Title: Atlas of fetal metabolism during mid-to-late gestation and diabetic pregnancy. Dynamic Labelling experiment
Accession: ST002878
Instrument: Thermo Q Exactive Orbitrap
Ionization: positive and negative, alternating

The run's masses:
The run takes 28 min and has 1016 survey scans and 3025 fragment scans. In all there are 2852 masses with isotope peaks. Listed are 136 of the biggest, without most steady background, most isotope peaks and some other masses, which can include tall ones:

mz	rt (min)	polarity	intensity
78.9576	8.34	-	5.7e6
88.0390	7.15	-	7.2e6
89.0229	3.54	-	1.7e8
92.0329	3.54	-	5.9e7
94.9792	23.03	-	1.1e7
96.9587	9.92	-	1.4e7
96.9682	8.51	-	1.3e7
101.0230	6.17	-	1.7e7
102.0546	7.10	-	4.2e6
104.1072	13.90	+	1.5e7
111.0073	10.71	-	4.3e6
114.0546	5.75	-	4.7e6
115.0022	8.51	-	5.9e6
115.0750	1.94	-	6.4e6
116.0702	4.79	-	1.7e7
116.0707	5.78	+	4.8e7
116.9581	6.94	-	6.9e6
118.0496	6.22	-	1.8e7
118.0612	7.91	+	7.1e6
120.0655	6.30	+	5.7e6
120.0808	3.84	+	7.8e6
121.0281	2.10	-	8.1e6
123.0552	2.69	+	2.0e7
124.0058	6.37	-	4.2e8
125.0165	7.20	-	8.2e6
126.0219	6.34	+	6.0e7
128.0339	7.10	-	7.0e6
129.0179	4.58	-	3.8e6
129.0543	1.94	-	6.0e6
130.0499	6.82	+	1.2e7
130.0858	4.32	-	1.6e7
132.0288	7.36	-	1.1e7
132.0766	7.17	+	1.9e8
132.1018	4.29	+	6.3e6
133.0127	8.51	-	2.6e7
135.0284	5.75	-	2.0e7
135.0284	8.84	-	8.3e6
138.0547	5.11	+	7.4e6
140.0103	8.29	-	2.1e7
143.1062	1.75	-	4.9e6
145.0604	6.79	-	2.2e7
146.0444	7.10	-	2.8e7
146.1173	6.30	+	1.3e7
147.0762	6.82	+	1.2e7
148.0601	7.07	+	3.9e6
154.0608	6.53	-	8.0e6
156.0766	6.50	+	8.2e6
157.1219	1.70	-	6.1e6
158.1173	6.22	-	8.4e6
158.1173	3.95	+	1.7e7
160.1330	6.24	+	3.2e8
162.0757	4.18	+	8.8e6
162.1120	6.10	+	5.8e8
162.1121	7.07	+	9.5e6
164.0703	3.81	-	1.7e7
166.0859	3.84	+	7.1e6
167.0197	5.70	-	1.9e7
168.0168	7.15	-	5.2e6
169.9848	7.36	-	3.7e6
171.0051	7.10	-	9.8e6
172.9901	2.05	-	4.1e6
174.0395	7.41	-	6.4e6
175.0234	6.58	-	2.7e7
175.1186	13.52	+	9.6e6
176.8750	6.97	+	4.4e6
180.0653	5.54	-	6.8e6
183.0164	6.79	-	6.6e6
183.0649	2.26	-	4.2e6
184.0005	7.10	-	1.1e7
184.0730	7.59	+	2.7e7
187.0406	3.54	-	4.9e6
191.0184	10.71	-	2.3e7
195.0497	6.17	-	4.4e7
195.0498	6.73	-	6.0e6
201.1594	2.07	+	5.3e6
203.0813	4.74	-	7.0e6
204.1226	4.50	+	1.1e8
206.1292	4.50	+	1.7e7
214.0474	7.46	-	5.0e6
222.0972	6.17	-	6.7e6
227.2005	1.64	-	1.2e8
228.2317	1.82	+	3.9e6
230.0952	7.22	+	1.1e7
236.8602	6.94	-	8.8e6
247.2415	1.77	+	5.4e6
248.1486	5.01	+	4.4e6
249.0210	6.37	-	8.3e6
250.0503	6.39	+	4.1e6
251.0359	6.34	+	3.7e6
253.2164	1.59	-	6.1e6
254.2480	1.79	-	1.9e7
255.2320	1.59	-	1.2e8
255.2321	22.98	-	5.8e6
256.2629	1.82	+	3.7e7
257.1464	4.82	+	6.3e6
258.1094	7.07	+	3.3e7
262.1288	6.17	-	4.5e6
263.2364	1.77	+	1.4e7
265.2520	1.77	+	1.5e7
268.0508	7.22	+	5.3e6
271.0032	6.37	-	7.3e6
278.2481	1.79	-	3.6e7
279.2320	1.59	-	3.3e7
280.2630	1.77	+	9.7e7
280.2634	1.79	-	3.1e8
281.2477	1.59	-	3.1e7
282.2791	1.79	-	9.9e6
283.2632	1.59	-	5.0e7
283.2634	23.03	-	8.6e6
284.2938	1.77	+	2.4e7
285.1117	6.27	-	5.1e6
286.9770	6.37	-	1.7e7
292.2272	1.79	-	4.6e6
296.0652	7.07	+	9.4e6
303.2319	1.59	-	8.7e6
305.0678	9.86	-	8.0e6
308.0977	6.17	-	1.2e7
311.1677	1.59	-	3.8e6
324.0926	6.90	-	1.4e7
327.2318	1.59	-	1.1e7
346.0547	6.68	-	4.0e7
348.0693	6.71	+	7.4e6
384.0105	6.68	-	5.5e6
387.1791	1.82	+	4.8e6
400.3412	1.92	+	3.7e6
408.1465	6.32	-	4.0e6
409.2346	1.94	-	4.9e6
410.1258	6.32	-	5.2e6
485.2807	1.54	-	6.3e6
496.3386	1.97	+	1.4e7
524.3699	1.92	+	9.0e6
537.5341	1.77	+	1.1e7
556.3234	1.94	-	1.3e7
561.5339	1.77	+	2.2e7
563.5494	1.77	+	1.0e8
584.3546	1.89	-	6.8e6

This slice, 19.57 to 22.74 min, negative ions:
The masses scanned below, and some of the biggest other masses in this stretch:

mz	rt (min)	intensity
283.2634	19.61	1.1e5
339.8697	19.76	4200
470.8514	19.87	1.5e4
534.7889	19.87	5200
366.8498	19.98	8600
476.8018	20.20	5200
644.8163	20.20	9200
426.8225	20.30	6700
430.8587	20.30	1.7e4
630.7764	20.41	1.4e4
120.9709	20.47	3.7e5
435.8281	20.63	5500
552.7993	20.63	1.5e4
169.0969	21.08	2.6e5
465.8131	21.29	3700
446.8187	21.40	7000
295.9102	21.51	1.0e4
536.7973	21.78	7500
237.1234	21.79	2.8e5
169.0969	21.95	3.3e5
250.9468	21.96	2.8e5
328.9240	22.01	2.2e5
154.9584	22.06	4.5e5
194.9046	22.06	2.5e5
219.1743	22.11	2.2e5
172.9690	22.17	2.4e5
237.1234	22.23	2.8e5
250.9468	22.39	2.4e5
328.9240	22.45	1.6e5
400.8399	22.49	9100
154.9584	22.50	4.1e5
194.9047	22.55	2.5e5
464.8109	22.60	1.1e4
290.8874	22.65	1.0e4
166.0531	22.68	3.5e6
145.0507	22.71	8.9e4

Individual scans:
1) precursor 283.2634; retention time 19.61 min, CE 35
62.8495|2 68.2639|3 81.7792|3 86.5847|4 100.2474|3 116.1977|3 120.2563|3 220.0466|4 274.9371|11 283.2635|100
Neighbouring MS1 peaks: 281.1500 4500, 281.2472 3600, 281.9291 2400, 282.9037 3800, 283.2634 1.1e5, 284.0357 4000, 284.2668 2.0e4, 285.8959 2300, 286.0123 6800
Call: Tentative composition C18H35O2-. A better scan would help confirm this.

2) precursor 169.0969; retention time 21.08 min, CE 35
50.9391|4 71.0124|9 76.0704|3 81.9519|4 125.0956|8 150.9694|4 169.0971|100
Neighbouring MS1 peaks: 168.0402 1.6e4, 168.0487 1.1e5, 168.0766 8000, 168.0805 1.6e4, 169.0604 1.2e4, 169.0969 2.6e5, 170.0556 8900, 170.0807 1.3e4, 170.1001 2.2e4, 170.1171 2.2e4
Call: Tentative composition C8H13N2O2-. The call may need more than this one scan.

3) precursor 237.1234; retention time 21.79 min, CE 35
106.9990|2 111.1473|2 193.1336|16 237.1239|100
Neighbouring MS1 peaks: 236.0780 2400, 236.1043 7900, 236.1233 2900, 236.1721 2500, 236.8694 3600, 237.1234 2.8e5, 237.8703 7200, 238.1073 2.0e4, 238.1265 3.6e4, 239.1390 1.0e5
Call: Tentative composition C12H17N2O3-. A better scan would help confirm this.

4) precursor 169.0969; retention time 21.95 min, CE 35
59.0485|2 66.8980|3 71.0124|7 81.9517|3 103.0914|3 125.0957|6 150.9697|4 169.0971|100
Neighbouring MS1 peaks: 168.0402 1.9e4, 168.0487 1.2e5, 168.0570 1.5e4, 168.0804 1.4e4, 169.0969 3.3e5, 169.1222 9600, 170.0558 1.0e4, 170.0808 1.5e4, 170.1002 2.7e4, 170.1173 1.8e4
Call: Tentative composition C8H13N2O2-. The call may need more than this one scan.

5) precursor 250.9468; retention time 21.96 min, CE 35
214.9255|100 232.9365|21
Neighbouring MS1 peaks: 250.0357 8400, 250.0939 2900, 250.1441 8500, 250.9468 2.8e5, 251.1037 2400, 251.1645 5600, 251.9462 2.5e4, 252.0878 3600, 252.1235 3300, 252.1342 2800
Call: Likely inorganic or metal-containing ion. Estimated probability 0.80.

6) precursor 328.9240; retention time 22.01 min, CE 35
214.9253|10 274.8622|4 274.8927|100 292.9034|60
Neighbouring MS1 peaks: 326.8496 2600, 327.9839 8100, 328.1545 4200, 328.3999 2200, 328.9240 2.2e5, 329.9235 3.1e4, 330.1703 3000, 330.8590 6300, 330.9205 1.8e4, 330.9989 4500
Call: Likely inorganic or metal-containing ion. Estimated probability 0.80.

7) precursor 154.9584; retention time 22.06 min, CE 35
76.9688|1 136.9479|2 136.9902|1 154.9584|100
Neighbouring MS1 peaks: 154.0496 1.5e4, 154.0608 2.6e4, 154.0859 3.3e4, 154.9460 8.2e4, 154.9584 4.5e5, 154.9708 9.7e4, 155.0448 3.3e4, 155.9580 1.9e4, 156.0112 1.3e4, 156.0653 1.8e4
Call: Likely inorganic or metal-containing ion. A better scan would help confirm this. Estimated probability 0.78.

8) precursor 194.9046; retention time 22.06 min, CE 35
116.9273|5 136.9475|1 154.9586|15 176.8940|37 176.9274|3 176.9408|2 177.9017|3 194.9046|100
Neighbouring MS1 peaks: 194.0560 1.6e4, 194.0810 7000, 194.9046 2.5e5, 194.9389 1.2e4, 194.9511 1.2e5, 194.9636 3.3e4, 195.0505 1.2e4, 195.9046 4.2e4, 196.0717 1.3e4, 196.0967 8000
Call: Likely inorganic or metal-containing ion. Estimated probability 0.80.

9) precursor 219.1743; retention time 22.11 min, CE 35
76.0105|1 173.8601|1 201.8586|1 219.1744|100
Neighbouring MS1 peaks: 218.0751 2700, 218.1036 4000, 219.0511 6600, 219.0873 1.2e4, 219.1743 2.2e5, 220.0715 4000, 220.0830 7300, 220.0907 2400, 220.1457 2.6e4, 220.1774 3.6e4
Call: Tentative composition C15H23O-.

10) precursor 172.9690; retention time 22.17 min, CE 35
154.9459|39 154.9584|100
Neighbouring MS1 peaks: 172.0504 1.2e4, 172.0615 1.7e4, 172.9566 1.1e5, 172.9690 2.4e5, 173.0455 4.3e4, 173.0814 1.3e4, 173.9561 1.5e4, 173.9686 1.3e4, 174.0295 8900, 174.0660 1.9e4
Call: Likely inorganic or metal-containing ion. Estimated probability 0.80.

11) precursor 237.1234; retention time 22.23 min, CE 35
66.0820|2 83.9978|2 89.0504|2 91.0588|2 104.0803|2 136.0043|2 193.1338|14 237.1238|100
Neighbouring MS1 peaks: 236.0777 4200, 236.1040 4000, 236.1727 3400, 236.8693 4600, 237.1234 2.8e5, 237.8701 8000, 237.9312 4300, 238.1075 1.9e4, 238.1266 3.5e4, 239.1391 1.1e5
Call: Tentative composition C12H17N2O3-. A better scan would help confirm this. Estimated probability 0.70.
Assigned peaks:
- 237.1238 precursor
- 193.1338 C11H17N2O-

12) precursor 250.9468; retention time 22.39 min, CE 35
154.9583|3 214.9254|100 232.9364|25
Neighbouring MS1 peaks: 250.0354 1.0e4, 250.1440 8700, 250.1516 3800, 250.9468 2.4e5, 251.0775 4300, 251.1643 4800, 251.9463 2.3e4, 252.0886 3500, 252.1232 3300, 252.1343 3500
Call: Likely inorganic or metal-containing ion. Estimated probability 0.80.

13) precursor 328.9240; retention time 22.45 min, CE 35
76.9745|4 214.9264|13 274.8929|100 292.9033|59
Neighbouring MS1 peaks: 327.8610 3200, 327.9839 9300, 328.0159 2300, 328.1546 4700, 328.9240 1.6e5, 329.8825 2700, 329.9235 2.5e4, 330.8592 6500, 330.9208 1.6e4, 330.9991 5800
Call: Likely inorganic or metal-containing ion. Estimated probability 0.80.

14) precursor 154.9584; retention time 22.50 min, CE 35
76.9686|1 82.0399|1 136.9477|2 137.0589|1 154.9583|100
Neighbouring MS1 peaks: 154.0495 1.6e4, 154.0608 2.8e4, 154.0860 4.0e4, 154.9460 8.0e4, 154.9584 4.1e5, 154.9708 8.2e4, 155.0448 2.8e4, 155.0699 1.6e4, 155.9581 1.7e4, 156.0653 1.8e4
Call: Likely inorganic or metal-containing ion. Estimated probability 0.80.

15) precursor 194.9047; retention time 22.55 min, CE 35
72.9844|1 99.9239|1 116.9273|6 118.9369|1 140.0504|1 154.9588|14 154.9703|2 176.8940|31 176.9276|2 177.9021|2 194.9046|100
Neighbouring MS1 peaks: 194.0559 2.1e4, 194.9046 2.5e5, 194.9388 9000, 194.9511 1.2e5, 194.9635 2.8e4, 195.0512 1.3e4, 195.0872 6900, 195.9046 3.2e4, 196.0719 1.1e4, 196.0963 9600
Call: Likely inorganic or metal-containing ion. Estimated probability 0.80.

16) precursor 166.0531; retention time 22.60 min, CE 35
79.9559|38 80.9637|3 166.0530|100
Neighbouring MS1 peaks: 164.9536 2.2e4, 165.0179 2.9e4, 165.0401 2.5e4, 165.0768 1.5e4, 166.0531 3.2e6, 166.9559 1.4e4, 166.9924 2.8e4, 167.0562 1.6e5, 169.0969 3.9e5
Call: Likely inorganic or metal-containing ion. A better scan would help confirm this. Estimated probability 0.78.

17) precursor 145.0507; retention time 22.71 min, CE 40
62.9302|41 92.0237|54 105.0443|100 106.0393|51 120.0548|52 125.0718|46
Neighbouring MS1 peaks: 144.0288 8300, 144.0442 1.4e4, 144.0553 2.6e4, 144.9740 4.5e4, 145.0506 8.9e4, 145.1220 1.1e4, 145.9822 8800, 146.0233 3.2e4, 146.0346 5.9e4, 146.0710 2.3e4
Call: Tentative composition C6H9O4-. Some main peaks are unassigned, so the spectrum may be mixed.

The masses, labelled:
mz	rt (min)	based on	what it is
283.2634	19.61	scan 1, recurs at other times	tentatively C18H35O2- (perhaps background, or a peak's tail)
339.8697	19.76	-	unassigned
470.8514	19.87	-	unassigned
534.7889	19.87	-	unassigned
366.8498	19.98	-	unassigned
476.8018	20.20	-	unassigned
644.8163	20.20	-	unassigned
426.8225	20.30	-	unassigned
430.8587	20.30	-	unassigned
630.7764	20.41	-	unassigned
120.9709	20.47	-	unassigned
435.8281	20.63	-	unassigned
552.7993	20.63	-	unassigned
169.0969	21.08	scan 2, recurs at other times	tentatively C8H13N2O2- (perhaps background, or a peak's tail)
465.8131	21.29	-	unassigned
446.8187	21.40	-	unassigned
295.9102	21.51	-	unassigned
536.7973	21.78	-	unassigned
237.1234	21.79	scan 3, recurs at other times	tentatively C12H17N2O3- (perhaps background, or a peak's tail)
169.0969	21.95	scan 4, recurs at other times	tentatively C8H13N2O2- (perhaps background, or a peak's tail)
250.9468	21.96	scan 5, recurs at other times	probably an inorganic or metal-containing ion (perhaps background, or a peak's tail)
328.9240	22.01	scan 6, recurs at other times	probably an inorganic or metal-containing ion (perhaps background, or a peak's tail)
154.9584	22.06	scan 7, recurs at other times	probably an inorganic or metal-containing ion (perhaps background, or a peak's tail)
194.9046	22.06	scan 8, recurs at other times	probably an inorganic or metal-containing ion (perhaps background, or a peak's tail)
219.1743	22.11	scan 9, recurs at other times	tentatively C15H23O- (perhaps background, or a peak's tail)
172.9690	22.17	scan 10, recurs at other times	probably an inorganic or metal-containing ion (perhaps background, or a peak's tail)
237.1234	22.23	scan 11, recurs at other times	tentatively C12H17N2O3- (perhaps background, or a peak's tail)
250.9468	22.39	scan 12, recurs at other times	probably an inorganic or metal-containing ion (perhaps background, or a peak's tail)
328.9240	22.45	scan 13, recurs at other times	probably an inorganic or metal-containing ion (perhaps background, or a peak's tail)
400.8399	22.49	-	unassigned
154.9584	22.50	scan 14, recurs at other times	probably an inorganic or metal-containing ion (perhaps background, or a peak's tail)
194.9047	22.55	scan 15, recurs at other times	probably an inorganic or metal-containing ion (perhaps background, or a peak's tail)
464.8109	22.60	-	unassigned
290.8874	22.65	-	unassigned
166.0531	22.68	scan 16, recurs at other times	probably an inorganic or metal-containing ion (perhaps background, or a peak's tail)
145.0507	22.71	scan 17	tentatively C6H9O4- (the spectrum may be mixed)